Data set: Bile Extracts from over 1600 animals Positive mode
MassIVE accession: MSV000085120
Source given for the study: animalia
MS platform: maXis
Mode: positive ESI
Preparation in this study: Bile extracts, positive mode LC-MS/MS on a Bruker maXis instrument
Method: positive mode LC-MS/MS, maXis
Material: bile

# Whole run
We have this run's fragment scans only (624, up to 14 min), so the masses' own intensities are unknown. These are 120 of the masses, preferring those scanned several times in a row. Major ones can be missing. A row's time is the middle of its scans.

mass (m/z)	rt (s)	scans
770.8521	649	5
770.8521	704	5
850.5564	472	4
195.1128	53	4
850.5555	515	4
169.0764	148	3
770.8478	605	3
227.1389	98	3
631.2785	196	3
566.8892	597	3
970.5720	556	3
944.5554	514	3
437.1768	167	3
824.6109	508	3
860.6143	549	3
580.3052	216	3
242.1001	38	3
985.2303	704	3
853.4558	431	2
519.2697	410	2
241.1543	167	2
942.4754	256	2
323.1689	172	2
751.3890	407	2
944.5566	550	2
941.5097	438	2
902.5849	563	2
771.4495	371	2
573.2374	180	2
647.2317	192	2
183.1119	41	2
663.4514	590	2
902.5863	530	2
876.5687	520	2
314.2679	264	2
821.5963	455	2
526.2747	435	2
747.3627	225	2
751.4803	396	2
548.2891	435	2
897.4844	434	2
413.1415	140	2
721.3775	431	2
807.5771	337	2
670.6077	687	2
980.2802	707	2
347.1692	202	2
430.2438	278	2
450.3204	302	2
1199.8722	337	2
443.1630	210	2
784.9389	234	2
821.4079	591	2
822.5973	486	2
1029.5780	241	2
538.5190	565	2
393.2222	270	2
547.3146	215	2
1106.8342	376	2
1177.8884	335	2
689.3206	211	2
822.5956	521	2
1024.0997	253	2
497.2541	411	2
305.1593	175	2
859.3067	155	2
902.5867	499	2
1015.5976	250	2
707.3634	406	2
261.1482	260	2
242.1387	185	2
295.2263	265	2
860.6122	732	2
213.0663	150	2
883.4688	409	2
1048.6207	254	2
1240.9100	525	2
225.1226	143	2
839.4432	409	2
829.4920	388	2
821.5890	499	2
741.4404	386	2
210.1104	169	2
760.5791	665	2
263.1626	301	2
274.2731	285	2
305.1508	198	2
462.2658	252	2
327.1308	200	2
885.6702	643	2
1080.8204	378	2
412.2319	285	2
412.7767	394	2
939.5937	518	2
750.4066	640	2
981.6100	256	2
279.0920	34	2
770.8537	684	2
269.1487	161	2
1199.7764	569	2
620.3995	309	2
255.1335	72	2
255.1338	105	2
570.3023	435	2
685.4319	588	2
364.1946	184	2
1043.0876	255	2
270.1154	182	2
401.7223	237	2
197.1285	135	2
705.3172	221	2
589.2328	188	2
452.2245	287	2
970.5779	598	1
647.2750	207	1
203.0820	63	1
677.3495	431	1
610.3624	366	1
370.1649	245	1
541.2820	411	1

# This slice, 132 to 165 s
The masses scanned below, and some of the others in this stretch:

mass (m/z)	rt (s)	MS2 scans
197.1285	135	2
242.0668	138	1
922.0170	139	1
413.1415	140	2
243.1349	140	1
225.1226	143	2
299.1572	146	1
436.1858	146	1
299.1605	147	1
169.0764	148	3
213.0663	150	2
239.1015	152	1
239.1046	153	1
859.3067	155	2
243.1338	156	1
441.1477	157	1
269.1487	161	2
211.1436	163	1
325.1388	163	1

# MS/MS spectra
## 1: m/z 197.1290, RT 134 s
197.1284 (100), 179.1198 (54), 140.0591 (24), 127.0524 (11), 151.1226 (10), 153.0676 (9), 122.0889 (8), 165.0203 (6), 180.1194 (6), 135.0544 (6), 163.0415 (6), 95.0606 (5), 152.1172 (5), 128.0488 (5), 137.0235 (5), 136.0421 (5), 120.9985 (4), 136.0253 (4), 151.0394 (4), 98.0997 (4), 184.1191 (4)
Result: Precursor loses H2O to 179.1198, CH2O2 to 151.1226. Ion formula C10H17N2O2+; adduct and structure open. A better scan would help confirm this.

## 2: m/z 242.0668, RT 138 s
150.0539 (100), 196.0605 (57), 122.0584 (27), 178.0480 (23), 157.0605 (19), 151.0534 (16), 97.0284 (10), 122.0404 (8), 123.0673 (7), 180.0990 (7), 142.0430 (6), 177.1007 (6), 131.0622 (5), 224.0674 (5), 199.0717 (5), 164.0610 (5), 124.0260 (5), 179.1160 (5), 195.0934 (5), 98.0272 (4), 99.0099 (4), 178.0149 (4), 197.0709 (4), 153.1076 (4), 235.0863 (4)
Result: Precursor loses CH2O2 to 196.0605. Ion C10H12NO6+, likely [M+H]+ of C10H11NO6; structure open.
Chance of each structure for C10H11NO6 [M+H]+:
- COc1cc(CC(=O)O)c([N+](=O)[O-])cc1OC: 40%
- COC1=CC(=O)C(NC(CO)C(=O)O)=CC1=O: 3%
- none of these: 57%

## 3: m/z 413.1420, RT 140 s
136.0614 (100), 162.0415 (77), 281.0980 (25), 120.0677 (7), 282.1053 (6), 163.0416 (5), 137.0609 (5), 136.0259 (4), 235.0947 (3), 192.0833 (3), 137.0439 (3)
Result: C15H20N6O8, [M+H]+: N6-Threonylcarbamoyladenosine or an isomer (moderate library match). CC(O)C(NC(=O)Nc1ncnc2c1ncn2C1OC(CO)C(O)C1O)C(=O)O

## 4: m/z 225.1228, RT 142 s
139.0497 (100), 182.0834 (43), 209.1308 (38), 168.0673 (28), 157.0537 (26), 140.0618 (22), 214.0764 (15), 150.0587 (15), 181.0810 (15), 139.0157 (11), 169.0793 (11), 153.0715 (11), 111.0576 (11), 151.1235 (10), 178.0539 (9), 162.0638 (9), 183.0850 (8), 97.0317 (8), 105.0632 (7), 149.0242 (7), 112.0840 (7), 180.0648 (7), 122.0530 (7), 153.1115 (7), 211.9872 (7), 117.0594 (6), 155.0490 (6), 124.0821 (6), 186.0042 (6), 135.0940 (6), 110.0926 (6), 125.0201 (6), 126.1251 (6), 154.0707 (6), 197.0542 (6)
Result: Precursor loses C2H2O3 to 151.1235. Peaks explained: 180.0648 C9H10NO3+, 151.1235 C9H15N2+, 139.0497 C6H7N2O2+. Ion formula probably C11H17N2O3+.

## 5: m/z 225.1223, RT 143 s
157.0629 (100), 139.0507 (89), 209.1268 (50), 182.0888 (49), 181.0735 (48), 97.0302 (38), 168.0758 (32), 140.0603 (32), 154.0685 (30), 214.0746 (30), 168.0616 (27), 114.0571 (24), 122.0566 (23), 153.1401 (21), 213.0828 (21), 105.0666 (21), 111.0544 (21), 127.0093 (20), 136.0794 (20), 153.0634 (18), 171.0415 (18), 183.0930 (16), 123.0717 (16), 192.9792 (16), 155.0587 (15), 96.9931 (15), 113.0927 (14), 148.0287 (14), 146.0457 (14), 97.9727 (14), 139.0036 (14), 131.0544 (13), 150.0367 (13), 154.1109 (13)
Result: Ion formula C11H17N2O3+; adduct and structure open. A better scan would help confirm this. Some main peaks are unassigned, so the spectrum may be mixed.

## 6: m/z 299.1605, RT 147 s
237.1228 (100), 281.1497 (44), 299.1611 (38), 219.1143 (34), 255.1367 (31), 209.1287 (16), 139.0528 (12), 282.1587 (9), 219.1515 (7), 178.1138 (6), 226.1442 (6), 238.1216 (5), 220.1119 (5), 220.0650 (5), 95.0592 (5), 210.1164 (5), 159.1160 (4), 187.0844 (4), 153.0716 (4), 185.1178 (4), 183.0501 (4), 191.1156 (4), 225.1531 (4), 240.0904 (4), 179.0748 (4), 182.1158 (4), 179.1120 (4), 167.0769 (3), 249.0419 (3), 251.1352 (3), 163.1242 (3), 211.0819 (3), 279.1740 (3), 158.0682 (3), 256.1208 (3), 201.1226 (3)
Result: Precursor loses H2O to 281.1497. Ranked ion formulas (unconfirmed): C12H28O6P+ 0.50; C14H23N2O5+ 0.41.

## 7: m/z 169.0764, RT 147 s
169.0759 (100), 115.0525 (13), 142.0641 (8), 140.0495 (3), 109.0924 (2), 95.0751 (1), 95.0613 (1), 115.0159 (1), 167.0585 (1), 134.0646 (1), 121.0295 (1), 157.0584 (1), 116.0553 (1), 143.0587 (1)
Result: Ion formula C11H9N2+; adduct and structure open. A better scan would help confirm this.

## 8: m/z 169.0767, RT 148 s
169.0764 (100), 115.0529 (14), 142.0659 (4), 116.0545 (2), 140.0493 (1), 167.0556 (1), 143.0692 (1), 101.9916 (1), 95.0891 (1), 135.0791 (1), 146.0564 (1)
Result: Precursor loses HCN to 142.0659. Tentatively Norharman, c1ccc2c(c1)[nH]c1cnccc12 (C11H8N2, [M+H]+). Class: Indoles and derivatives. A better scan would help confirm this.
Chance of each structure for C11H8N2 [M+H]+:
- Norharman, c1ccc2c(c1)[nH]c1cnccc12: 58%
- Carboline, c1ccc2c(c1)[nH]c1ncccc12: 4%
- none of these: 38%

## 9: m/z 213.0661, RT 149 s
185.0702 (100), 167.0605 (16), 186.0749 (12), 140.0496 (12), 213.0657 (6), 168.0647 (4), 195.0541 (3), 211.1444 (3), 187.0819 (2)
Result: Ion C12H9N2O2+, likely [M+H]+ of C12H8N2O2; structure open.
Chance of each structure for C12H8N2O2 [M+H]+:
- 9H-pyrido[3,4-b]indole-3-carboxylic acid, O=C(O)c1cc2c(cn1)[nH]c1ccccc12: 24%
- 1,6-Phenazinediol, O=c1cccc2[nH]c3c(O)cccc3nc1-2: 5%
- none of these: 71%

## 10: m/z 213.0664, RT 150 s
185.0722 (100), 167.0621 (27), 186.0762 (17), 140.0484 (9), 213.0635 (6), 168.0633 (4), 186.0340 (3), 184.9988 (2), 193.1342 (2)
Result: Precursor loses CO to 185.0722, CH2O2 to 167.0621. Ion C12H9N2O2+, likely [M+H]+ of C12H8N2O2; structure open. A better scan would help confirm this.
Chance of each structure for C12H8N2O2 [M+H]+:
- 9H-beta-carboline-3-carboxylic acid, O=C(O)c1cc2c3ccccc3nc-2c[nH]1: 11%
- 9H-pyrido[3,4-b]indole-3-carboxylic acid, O=C(O)c1cc2c(cn1)[nH]c1ccccc12: 4%
- none of these: 85%

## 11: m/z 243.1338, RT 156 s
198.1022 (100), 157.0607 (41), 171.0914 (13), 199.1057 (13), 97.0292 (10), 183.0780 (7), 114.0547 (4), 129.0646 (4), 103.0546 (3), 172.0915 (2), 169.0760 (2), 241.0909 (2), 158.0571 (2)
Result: Fragments: 171.0914 C11H11N2+, 157.0607 C6H9N2O3+. Ion formula probably C11H19N2O4+. Some main peaks are unassigned, so the spectrum may be mixed.

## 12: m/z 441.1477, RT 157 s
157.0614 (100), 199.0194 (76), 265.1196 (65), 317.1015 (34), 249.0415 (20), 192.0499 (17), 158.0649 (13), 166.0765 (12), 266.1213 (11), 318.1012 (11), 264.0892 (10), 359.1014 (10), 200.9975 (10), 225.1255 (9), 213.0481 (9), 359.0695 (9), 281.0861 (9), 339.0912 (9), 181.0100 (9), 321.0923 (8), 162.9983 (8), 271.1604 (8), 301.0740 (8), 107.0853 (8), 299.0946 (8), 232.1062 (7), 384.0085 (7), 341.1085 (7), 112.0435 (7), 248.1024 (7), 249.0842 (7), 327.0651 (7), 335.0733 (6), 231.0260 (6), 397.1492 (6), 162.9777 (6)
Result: Ranked ion formulas (unconfirmed): C23H25N2O5S+ 0.15.

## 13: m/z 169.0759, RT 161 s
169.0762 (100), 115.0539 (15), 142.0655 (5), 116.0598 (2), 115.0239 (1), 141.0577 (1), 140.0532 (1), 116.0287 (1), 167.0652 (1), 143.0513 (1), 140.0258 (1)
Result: Precursor loses HCN to 142.0655. Tentatively Norharman, c1ccc2c(c1)[nH]c1cnccc12 (C11H8N2, [M+H]+). Class: Indoles and derivatives.
Chance of each structure for C11H8N2 [M+H]+:
- Norharman, c1ccc2c(c1)[nH]c1cnccc12: 58%
- 5-Carboline, c1ccc2c(c1)[nH]c1ccncc12: 5%
- none of these: 37%

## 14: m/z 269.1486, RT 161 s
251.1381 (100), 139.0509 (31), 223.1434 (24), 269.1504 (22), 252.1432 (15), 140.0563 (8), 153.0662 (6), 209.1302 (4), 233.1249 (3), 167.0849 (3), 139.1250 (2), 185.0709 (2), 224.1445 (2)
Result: Ion C13H21N2O4+, likely [M+H]+ of C13H20N2O4; structure open.

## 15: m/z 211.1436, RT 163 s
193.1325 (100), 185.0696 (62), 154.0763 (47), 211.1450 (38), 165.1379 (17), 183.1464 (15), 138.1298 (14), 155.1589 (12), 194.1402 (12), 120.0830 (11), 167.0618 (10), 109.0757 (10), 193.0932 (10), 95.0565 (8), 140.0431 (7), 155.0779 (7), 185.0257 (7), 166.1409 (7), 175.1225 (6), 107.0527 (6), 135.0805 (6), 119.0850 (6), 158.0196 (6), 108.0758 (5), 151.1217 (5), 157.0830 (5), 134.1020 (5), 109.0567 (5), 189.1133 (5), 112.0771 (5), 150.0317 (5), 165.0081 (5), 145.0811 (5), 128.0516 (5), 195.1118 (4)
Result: Precursor loses H2O to 193.1325, CH2O2 to 165.1379. Peaks explained: 193.1325 C11H17N2O+, 175.1225 C11H15N2+, 165.1379 C10H17N2+, 135.0805 C9H11O+, 119.0850 C9H11+, 109.0757 C6H9N2+. Ion C11H19N2O2+, likely [M+H]+ of C11H18N2O2; structure open.

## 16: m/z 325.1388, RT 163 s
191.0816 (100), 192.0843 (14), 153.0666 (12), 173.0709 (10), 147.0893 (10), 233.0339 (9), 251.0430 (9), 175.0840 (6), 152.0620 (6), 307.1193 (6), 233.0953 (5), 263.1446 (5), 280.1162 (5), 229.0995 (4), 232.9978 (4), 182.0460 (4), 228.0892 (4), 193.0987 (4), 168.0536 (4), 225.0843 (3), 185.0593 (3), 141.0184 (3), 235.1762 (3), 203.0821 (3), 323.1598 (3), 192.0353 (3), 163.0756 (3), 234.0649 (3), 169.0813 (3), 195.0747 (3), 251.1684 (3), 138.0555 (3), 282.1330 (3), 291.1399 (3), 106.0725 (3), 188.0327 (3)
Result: Tentatively Quinoxalinedione + 2Methyl +, Cc1cc2[nH]c(=O)c(=O)n(CC(O)C(O)C(O)CO)c2cc1C (C15H20N2O6, [M+H]+). A better scan would help confirm this.
Chance of each structure for C15H20N2O6 [M+H]+:
- Quinoxalinedione + 2Methyl +, Cc1cc2[nH]c(=O)c(=O)n(CC(O)C(O)C(O)CO)c2cc1C: 61%
- none of these: 39%

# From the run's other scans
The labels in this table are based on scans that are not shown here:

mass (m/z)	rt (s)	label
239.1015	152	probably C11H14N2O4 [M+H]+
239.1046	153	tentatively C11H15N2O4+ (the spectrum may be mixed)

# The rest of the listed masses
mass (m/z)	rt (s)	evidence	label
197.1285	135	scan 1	probably C10H17N2O2+
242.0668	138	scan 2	probably C10H11NO6 [M+H]+
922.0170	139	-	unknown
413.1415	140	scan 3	tentatively N6-Threonylcarbamoyladenosine or an isomer, C15H20N6O8 [M+H]+
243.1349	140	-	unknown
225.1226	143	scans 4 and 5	tentatively C11H17N2O3+
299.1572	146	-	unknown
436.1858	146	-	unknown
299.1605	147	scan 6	unknown
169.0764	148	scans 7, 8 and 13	tentatively Norharman, C11H8N2 [M+H]+
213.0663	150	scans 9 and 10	probably C12H8N2O2 [M+H]+
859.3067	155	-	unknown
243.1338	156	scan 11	tentatively C11H19N2O4+ (the spectrum may be mixed)
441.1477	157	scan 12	unknown
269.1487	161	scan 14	probably C13H20N2O4 [M+H]+
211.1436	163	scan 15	probably C11H18N2O2 [M+H]+
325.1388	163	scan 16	tentatively Quinoxalinedione + 2Methyl +, C15H20N2O6 [M+H]+